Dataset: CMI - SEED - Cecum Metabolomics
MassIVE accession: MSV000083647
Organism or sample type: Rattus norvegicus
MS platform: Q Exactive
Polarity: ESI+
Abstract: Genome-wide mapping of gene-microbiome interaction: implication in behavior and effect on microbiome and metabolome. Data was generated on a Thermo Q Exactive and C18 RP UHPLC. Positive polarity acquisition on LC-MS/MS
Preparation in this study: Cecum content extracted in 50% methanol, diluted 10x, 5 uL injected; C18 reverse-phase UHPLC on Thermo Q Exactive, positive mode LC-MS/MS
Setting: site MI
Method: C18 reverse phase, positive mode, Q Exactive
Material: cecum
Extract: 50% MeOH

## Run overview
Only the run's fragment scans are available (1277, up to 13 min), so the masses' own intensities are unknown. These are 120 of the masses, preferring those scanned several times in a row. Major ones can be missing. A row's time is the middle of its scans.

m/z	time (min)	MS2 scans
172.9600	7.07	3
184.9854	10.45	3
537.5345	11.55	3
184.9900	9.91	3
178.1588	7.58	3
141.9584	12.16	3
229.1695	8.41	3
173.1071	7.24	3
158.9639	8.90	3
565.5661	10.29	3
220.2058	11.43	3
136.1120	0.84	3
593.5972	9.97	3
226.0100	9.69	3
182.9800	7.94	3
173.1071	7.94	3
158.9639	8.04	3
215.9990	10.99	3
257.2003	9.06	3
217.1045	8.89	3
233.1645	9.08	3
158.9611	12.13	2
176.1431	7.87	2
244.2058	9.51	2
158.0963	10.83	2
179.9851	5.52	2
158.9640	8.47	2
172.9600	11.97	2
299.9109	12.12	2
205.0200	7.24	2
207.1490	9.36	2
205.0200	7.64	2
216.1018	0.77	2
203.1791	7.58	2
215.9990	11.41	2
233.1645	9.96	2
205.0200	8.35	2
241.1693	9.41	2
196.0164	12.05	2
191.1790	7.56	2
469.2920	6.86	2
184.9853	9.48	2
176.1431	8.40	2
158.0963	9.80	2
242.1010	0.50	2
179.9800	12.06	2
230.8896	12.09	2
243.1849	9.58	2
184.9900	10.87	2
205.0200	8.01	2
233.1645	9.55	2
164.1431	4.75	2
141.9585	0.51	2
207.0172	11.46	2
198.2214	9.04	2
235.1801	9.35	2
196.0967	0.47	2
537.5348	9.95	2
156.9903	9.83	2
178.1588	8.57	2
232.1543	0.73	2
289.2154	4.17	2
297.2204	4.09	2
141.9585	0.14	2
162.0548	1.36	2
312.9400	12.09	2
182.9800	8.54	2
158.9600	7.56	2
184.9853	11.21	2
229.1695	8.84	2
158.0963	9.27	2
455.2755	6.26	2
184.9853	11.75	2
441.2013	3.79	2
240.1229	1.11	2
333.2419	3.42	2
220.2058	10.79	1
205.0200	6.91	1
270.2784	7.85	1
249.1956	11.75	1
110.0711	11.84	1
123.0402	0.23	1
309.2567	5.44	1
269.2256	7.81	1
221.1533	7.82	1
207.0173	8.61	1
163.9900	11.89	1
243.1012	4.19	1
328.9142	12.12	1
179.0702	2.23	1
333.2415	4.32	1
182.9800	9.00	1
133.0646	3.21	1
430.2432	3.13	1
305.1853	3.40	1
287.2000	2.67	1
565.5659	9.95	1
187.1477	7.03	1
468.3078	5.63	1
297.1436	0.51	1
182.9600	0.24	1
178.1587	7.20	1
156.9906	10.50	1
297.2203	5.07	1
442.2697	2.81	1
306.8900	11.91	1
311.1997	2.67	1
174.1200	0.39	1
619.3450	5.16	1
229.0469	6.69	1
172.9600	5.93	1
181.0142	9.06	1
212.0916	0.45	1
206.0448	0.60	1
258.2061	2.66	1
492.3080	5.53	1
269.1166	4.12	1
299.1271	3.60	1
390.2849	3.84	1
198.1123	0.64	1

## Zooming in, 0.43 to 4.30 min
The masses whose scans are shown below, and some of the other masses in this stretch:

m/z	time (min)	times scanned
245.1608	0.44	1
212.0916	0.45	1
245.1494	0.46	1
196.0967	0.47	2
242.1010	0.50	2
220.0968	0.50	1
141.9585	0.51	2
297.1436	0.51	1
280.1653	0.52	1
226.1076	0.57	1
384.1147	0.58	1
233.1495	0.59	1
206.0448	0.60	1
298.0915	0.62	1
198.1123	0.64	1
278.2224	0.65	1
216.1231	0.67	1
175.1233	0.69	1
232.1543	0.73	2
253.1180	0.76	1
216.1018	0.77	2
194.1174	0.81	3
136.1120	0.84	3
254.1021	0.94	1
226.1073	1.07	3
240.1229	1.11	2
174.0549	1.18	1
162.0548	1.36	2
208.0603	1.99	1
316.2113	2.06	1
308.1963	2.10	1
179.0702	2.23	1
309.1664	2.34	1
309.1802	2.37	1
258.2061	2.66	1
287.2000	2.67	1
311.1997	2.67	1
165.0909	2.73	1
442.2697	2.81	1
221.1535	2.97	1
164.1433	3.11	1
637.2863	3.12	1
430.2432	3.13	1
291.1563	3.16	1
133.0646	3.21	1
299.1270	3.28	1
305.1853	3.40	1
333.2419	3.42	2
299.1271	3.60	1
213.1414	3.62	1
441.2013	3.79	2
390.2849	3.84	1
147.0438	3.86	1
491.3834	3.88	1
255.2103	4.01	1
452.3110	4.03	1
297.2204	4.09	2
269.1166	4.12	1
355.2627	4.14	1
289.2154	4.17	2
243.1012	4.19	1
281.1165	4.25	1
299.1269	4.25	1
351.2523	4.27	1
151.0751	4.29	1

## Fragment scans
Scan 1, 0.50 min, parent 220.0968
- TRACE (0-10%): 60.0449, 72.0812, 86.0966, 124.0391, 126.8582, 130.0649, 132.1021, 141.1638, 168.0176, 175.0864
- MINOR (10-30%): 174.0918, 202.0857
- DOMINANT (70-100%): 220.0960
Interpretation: Ion formula C12H14NO3+; adduct and structure open. Estimated probability 0.99.
Fragment ions: 60.0449 C2H6NO+; 72.0812 C4H10N+; 124.0391 C6H6NO2+ loss of C6H8O; 130.0649 C9H8N+ loss of C3H6O3; 174.0918 C11H12NO+ loss of CH2O2; 202.0857 C12H12NO2+ loss of H2O; 220.0960 C12H14NO3+ (precursor)

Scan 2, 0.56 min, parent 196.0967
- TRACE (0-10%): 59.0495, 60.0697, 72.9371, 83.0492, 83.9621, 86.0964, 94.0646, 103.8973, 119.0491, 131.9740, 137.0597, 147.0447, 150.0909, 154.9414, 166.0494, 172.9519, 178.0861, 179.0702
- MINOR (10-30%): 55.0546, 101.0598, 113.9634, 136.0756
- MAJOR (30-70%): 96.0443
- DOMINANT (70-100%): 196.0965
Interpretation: Ion formula C10H14NO3+; adduct and structure open. Estimated probability 0.97.
Ranked candidates for C10H13NO3 [M+H]+: 14% 5-(4-oxo-1-pyridinyl)pentanoic acid, O=C(O)CCCCn1ccc(=O)cc1; 4% O=C([O-])CCCC[n+]1cccc(O)c1 (in silico); 82% other
Fragment ions: 55.0546 C4H7+; 83.0492 C5H7O+; 96.0443 C5H6NO+; 101.0598 C5H9O2+ loss of C5H5NO; 119.0491 C8H7O+ loss of C2H7NO2; 136.0756 C8H10NO+ loss of C2H4O2; 137.0597 C8H9O2+ loss of C2H5NO; 150.0909 C9H12NO+ loss of CH2O2; 178.0861 C10H12NO2+ loss of H2O; 196.0965 C10H14NO3+ (precursor)

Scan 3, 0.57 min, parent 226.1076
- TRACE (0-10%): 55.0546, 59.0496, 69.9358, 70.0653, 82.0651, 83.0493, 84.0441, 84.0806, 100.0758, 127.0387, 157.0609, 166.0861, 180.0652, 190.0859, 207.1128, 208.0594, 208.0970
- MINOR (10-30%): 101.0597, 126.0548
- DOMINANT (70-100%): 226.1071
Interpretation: Likely formula C11H15NO4 ([M+H]+, ion C11H16NO4+). Estimated probability 0.92.
Ranked candidates for C11H15NO4 [M+H]+: 17% 5-(3-hydroxy-2-methyl-4-oxo-1-pyridinyl)pentanoic acid, Cc1c(O)c(=O)ccn1CCCCC(=O)O; 6% Cc1cc(O)cc(=O)n1CCCCC(=O)O (in silico); 77% other
Fragment ions: 55.0546 C4H7+; 59.0496 C3H7O+; 70.0653 C4H8N+; 82.0651 C5H8N+; 83.0493 C5H7O+; 84.0441 C4H6NO+; 84.0806 C5H10N+; 100.0758 C5H10NO+; 101.0597 C5H9O2+; 126.0548 C6H8NO2+; 127.0387 C6H7O3+ loss of C5H9NO; 166.0861 C9H12NO2+ loss of C2H4O2; 180.0652 C9H10NO3+ loss of C2H6O; 208.0970 C11H14NO3+ loss of H2O; 226.1071 C11H16NO4+ (precursor)

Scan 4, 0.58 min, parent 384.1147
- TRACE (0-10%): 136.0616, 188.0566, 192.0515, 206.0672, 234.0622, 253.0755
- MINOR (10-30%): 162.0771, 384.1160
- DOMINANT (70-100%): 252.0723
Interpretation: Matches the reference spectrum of S-N6-succinyladenosine. Formula C14H17N5O8, ion [M+H]+, structure O=C(O)CC(Nc1ncnc2c1ncn2C1OC(CO)C(O)C1O)C(=O)O. Belongs to Nucleosides, nucleotides, and analogues / Purine nucleosides.
Fragment ions: 136.0616 C5H6N5+ protonated adenine; 162.0771 C7H8N5+; 188.0566 C8H6N5O+; 192.0515 C7H6N5O2+; 206.0672 C8H8N5O2+; 234.0622 C9H8N5O3+; 252.0723 C9H10N5O4+; 384.1160 C14H18N5O8+ (precursor)

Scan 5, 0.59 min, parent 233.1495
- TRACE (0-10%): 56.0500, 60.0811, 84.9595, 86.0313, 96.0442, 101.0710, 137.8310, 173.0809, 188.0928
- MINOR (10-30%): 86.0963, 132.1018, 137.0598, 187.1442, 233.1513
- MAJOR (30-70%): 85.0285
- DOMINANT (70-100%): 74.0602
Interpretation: Likely formula C10H20N2O4 ([M+H]+, ion C10H21N2O4+). Estimated probability 0.98. Likely class: Carboxylic acids and derivatives.
Fragment ions: 56.0500 C3H6N+; 60.0811 C3H10N+; 74.0602 C3H8NO+; 85.0285 C4H5O2+; 86.0963 C5H12N+; 96.0442 C5H6NO+; 132.1018 C6H14NO2+; 137.0598 C8H9O2+; 173.0809 C8H13O4+ loss of C2H8N2; 187.1442 C9H19N2O2+ loss of CH2O2; 233.1513 C10H21N2O4+ (precursor)

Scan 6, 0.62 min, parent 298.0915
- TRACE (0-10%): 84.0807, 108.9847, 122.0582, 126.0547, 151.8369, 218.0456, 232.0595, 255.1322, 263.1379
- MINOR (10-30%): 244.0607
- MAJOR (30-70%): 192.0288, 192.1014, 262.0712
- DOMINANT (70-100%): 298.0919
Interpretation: Likely formula C13H15NO7 ([M+H]+, ion C13H16NO7+). Estimated probability 0.84.
Fragment ions: 84.0807 C5H10N+; 126.0547 C6H8NO2+; 192.0288 C9H6NO4+; 192.1014 C11H14NO2+; 232.0595 C12H10NO4+; 244.0607 C13H10NO4+ loss of 3 H2O; 262.0712 C13H12NO5+ loss of 2 H2O; 298.0919 C13H16NO7+ (precursor)

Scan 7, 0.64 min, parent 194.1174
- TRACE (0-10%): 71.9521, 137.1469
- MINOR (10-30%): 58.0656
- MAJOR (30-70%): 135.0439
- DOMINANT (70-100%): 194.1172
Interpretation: Likely formula C11H15NO2 ([M+H]+, ion C11H16NO2+). Estimated probability 0.91.
Ranked candidates for C11H15NO2 [M+H]+: 22% 1,3-Benzodioxolylbutanamine, CCC(N)Cc1ccc2c(c1)OCO2; 5% 3-[[ethyl(methyl)amino]methyl]benzoic acid, CCN(C)Cc1cccc(C(=O)O)c1; 3% CNC(C)Cc1cccc(C(=O)O)c1 (in silico); 70% other
Fragment ions: 58.0656 C3H8N+; 135.0439 C8H7O2+ loss of C3H9N; 194.1172 C11H16NO2+ (precursor)

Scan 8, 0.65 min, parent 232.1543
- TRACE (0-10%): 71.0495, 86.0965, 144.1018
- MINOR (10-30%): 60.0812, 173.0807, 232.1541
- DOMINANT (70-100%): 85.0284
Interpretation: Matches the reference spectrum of CAR 4:0: C11H22NO4, ion [M]+. (acylcarnitine).
Fragment ions: 60.0812 C3H10N+; 71.0495 C4H7O+; 85.0284 C4H5O2+; 144.1018 C7H14NO2+ loss of C4H8O2; 173.0807 C8H13O4+ loss of C3H9N; 232.1541 C11H22NO4+ (precursor)

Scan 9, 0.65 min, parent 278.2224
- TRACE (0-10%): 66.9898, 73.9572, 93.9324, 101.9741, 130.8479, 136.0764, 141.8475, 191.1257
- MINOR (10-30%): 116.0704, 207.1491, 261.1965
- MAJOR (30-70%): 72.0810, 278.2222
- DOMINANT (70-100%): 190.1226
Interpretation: Likely formula C16H27N3O ([M+H]+, ion C16H28N3O+). Estimated probability 0.93.
Ranked candidates for C16H27N3O [M+H]+: 14% NCCCCNCCCNC(=O)CCc1ccccc1 (in silico); 5% CCc1ccc(C(=O)NCCCNCCCCN)cc1 (in silico); 3% NCCCNCCCCNC(=O)CCc1ccccc1 (in silico); 78% other
Fragment ions: 72.0810 C4H10N+; 136.0764 C8H10NO+; 190.1226 C12H16NO+ loss of C4H12N2; 207.1491 C12H19N2O+ loss of C4H9N; 261.1965 C16H25N2O+ loss of NH3; 278.2222 C16H28N3O+ (precursor)

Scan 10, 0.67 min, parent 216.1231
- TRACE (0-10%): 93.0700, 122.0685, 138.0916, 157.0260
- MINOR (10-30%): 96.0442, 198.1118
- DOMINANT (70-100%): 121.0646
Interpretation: Likely formula C10H17NO4 ([M+H]+, ion C10H18NO4+). Estimated probability 0.86.
Fragment ions: 96.0442 C5H6NO+; 121.0646 C8H9O+; 198.1118 C10H16NO3+ loss of H2O

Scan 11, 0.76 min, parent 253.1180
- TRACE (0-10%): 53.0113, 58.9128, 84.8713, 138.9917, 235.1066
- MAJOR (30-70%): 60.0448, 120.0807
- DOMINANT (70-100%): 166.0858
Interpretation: Ser-phe, NC(CO)C(=O)NC(Cc1ccccc1)C(=O)O or a close isomer (C12H16N2O4, [M+H]+). Estimated probability 0.91. Likely class: Carboxylic acids and derivatives.
Fragment ions: 60.0448 C2H6NO+; 120.0807 C8H10N+; 166.0858 C9H12NO2+ loss of C3H5NO2; 235.1066 C12H15N2O3+ loss of H2O

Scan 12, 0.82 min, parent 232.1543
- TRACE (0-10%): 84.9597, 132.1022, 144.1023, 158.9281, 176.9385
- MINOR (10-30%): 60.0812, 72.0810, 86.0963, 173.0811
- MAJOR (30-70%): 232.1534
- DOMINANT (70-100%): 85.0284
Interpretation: acylcarnitine; CAR 4:0; C11H21NO4; [M+H]+. The spectrum gives chain length, not branching or attachment site.
Fragment ions: 60.0812 C3H10N+; 72.0810 C4H10N+; 85.0284 C4H5O2+; 86.0963 C5H12N+; 173.0811 C8H13O4+ loss of C3H9N; 232.1534 C11H22NO4+ (precursor)

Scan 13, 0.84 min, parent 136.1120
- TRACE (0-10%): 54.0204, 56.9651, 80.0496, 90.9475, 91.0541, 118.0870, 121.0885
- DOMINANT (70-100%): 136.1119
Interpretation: Ion formula C9H14N+; adduct and structure open. Estimated probability 1.00.
Fragment ions: 80.0496 C5H6N+ loss of C4H8; 91.0541 C7H7+ loss of C2H7N; 121.0885 C8H11N+•; 136.1119 C9H14N+ (precursor)

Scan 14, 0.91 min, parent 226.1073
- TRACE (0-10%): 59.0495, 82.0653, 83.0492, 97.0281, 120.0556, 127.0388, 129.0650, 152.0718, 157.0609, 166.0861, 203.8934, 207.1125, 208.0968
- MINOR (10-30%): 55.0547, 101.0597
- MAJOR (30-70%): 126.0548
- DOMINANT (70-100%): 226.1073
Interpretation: Best ion formula, uncertain: C11H16NO4+. Estimated probability 0.63.
Ranked candidates for C11H15NO4 [M+H]+: 35% 5-(3-hydroxy-2-methyl-4-oxo-1-pyridinyl)pentanoic acid, Cc1c(O)c(=O)ccn1CCCCC(=O)O; 65% other
Fragment ions: 55.0547 C4H7+; 83.0492 C5H7O+; 101.0597 C5H9O2+; 126.0548 C6H8NO2+; 208.0968 C11H14NO3+ loss of H2O; 226.1073 C11H16NO4+ (precursor)

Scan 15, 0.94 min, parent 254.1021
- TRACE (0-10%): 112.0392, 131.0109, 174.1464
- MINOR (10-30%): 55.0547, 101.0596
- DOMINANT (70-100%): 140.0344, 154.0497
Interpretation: Ion formula C12H16NO5+; adduct and structure open. Estimated probability 0.99. Likely class: Pyridines and derivatives.
Fragment ions: 55.0547 C4H7+; 101.0596 C5H9O2+; 112.0392 C5H6NO2+; 140.0344 C6H6NO3+; 154.0497 C7H8NO3+

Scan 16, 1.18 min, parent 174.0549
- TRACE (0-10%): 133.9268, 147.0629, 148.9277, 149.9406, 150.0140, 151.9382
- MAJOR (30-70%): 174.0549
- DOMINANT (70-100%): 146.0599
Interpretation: Likely formula C10H7NO2 ([M+H]+, ion C10H8NO2+). Estimated probability 0.95.
Ranked candidates for C10H7NO2 [M+H]+: 47% 2-quinolinecarboxylic acid, O=C(O)c1ccc2ccccc2n1; 53% other
Fragment ions: 146.0599 C9H8NO+ loss of CO; 174.0549 C10H8NO2+ (precursor)

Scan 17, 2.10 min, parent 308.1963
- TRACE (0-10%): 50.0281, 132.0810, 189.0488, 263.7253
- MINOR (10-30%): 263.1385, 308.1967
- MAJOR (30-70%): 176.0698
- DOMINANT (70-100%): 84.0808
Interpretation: Ion formula C16H26N3O3+; adduct and structure open. Estimated probability 0.98.
Fragment ions: 84.0808 C5H10N+; 132.0810 C9H10N+; 176.0698 C10H10NO2+; 263.1385 C14H19N2O3+ loss of C2H7N; 308.1967 C16H26N3O3+ (precursor)

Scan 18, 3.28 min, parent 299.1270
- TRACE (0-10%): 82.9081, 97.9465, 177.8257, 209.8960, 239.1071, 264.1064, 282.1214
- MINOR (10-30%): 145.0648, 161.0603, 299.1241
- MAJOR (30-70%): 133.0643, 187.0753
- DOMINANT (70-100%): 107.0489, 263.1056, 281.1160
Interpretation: Enterolactone, C18H18O4, [M+H]+, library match (level 2). SMILES O=C1OCC(Cc2cccc(O)c2)C1Cc1cccc(O)c1.
Fragment ions: 107.0489 C7H7O+; 133.0643 C9H9O+; 145.0648 C10H9O+; 161.0603 C10H9O2+; 187.0753 C12H11O2+; 239.1071 C16H15O2+ loss of C2H4O2; 263.1056 C18H15O2+ loss of 2 H2O; 281.1160 C18H17O3+ loss of H2O; 299.1241 C18H19O4+ (precursor)

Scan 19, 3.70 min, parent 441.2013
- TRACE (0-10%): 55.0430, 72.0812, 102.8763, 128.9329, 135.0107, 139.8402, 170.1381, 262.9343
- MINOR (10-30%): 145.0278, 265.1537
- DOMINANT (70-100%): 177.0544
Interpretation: Best structure, with high confidence: Diferuloyl putrescine, COc1cc(C=CC(=O)NCCCCNC(=O)C=Cc2ccc(O)c(OC)c2)ccc1O (C24H28N2O6, [M+H]+). Estimated probability 0.91. Likely class: Cinnamic acids and derivatives.
Ranked candidates for C24H28N2O6 [M+H]+: 91% Diferuloyl putrescine, COc1cc(C=CC(=O)NCCCCNC(=O)C=Cc2ccc(O)c(OC)c2)ccc1O; 9% other
Fragment ions: 72.0812 C4H10N+; 145.0278 C9H5O2+; 177.0544 C10H9O3+ feruloyl acylium; 265.1537 C14H21N2O3+

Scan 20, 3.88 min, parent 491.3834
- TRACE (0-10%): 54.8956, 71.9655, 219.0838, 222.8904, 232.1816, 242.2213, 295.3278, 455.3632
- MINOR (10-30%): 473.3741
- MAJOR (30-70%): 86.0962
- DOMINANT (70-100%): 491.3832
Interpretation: Best ion formula, uncertain: C29H51N2O4+. Estimated probability 0.83.
Ranked candidates for C29H50N2O4 [M+H]+: 19% CC(CCC(=O)NCCCN(C)C)C1CCC2C3C(O)CC4CC(O)C=CC4(C)C3CC(O)C12C; 9% CC(CCC(=O)NCCCCCN)C1CCC2C3C(O)CC4CC(=O)CCC4(C)C3CC(O)C12C (in silico); 72% other
Fragment ions: 86.0962 C5H12N+; 232.1816 C16H24O+•; 455.3632 C29H47N2O2+ loss of 2 H2O; 473.3741 C29H49N2O3+ loss of H2O; 491.3832 C29H51N2O4+ (precursor)

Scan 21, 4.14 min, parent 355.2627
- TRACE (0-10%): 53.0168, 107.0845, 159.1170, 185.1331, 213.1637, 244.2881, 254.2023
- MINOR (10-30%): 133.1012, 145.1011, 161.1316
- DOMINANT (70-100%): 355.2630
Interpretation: Likely formula C24H38O4 ([M+H-2H2O]+, ion C24H35O2+). Estimated probability 1.00.
Ranked candidates for C24H38O4 [M+H-2H2O]+: 43% Apocholic acid, CC(CCC(=O)O)C1CCC2=C3CCC4CC(O)CCC4(C)C3CC(O)C21C; 8% 3alpha,7beta-Dihydroxy-5beta-chol-22-en-24-oic Acid, CC(C=CC(=O)O)C1CCC2C3C(O)CC4CC(O)CCC4(C)C3CCC12C; 3% 7alpha,12alpha-Dihydroxy-5beta-chol-2-en-24-oic Acid, CC(CCC(=O)O)C1CCC2C3C(O)CC4CC=CCC4(C)C3CC(O)C12C; 46% other
Fragment ions: 107.0845 C8H11+; 133.1012 C10H13+; 145.1011 C11H13+; 159.1170 C12H15+; 161.1316 C12H17+; 185.1331 C14H17+; 213.1637 C16H21+; 254.2023 C19H26+•; 355.2630 C24H35O2+ (precursor)

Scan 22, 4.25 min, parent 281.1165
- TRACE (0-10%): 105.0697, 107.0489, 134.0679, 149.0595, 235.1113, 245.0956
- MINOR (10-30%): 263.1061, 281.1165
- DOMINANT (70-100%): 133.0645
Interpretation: Ion formula C18H17O3+; adduct and structure open. Estimated probability 0.98. Likely class: Furanoid lignans.
Fragment ions: 107.0489 C7H7O+; 133.0645 C9H9O+; 149.0595 C9H9O2+; 245.0956 C18H13O+ loss of 2 H2O; 263.1061 C18H15O2+ loss of H2O; 281.1165 C18H17O3+ (precursor)

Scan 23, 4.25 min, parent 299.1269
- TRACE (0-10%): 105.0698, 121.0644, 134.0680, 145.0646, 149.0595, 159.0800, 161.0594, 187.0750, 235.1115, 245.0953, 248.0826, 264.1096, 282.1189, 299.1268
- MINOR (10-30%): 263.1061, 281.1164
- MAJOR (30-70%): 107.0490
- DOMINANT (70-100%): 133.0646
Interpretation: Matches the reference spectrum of Enterolactone. Formula C18H18O4, ion [M+H]+, structure O=C1OCC(Cc2cccc(O)c2)C1Cc1cccc(O)c1. Isomers are not excluded. Compound class: Lignans, neolignans and related compounds > Furanoid lignans.
Fragment ions: 105.0698 C8H9+; 107.0490 C7H7O+; 121.0644 C8H9O+; 133.0646 C9H9O+; 145.0646 C10H9O+; 149.0595 C9H9O2+; 159.0800 C11H11O+; 161.0594 C10H9O2+; 187.0750 C12H11O2+; 235.1115 C17H15O+ loss of CH2O2 + H2O; 245.0953 C18H13O+ loss of 3 H2O; 263.1061 C18H15O2+ loss of 2 H2O; 281.1164 C18H17O3+ loss of H2O; 299.1268 C18H19O4+ (precursor)

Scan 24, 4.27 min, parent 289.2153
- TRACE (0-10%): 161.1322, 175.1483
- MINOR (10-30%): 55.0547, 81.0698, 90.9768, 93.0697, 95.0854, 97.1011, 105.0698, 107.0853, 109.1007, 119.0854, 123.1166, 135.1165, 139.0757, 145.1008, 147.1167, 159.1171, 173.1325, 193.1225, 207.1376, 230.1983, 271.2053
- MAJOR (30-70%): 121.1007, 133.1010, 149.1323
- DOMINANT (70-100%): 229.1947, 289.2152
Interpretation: Ion formula C19H29O2+; adduct and structure open. Estimated probability 1.00.
Fragment ions: 55.0547 C4H7+; 81.0698 C6H9+; 93.0697 C7H9+; 95.0854 C7H11+; 97.1011 C7H13+; 105.0698 C8H9+; 107.0853 C8H11+; 109.1007 C8H13+; 119.0854 C9H11+; 121.1007 C9H13+; 123.1166 C9H15+; 133.1010 C10H13+; 135.1165 C10H15+; 139.0757 C8H11O2+; 145.1008 C11H13+; 147.1167 C11H15+; 149.1323 C11H17+; 159.1171 C12H15+; 161.1322 C12H17+; 173.1325 C13H17+; 175.1483 C13H19+; 193.1225 C12H17O2+ loss of C7H12; 207.1376 C13H19O2+ loss of C6H10; 229.1947 C17H25+ loss of C2H4O2; 271.2053 C19H27O+ loss of H2O; 289.2152 C19H29O2+ (precursor)

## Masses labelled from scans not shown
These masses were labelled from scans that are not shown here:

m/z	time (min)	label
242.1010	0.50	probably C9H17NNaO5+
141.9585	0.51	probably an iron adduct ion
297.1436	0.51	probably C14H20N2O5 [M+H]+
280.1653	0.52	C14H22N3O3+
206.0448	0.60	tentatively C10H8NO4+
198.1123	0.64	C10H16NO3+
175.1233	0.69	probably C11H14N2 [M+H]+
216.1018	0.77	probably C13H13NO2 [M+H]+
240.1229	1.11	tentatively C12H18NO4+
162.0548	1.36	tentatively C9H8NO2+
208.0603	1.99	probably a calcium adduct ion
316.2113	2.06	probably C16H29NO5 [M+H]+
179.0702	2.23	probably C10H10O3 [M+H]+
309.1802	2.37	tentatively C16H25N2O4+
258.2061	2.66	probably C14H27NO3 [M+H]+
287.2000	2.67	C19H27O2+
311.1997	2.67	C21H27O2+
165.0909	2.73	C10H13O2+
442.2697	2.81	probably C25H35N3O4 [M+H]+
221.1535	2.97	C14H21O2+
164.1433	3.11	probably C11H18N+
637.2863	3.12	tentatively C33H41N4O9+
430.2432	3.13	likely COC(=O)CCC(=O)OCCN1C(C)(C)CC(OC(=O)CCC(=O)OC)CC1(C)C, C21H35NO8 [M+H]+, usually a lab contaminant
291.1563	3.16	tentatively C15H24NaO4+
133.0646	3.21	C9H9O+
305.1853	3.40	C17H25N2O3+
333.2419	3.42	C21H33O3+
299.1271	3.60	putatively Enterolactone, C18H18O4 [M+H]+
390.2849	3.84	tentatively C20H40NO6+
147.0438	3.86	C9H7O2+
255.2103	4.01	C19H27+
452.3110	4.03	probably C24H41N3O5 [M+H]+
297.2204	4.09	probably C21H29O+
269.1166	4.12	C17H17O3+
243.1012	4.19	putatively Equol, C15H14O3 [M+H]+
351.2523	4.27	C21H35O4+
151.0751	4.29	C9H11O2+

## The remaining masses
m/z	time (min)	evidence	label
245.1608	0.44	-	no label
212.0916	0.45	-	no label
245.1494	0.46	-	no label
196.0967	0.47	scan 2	C10H14NO3+
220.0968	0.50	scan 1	C12H14NO3+
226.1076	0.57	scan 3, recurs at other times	probably C11H15NO4 [M+H]+ (perhaps background, or a peak's tail)
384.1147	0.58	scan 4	putatively S-N6-succinyladenosine, C14H17N5O8 [M+H]+
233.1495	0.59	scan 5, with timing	probably [M+NH4]+ of the molecule that gives 216.1231 (C10H17NO4)
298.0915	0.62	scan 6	probably C13H15NO7 [M+H]+
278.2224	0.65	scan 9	probably C16H27N3O [M+H]+
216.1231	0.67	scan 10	probably C10H17NO4 [M+H]+
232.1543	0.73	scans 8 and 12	putatively CAR 4:0, C11H22NO4 [M]+
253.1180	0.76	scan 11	Ser-phe or an isomer, C12H16N2O4 [M+H]+
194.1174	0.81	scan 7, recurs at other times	probably C11H15NO2 [M+H]+ (perhaps background, or a peak's tail)
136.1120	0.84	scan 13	C9H14N+
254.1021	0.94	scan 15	C12H16NO5+
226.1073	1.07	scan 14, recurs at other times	tentatively C11H16NO4+ (perhaps background, or a peak's tail)
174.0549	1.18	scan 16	probably C10H7NO2 [M+H]+
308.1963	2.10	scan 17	C16H26N3O3+
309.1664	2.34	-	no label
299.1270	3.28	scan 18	putatively Enterolactone, C18H18O4 [M+H]+
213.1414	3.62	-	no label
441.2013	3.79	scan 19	Diferuloyl putrescine, C24H28N2O6 [M+H]+
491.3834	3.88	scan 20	tentatively C29H51N2O4+
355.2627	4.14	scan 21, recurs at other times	probably C24H38O4 [M+H-2H2O]+ (perhaps background, or a peak's tail)
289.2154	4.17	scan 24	C19H29O2+
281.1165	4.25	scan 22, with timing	probably [M+H-H2O]+ of the molecule that gives 299.1269 (putatively Enterolactone)
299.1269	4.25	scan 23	putatively Enterolactone, C18H18O4 [M+H]+

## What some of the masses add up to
- At 0.67 min, 2 masses probably come from one molecule, C10H17NO4: 216.1231 [M+H]+ and 233.1495 [M+NH4]+.
- At 4.25 min, 2 masses probably come from one molecule, putatively Enterolactone (C18H18O4): 299.1269 [M+H]+ and 281.1165 [M+H-H2O]+.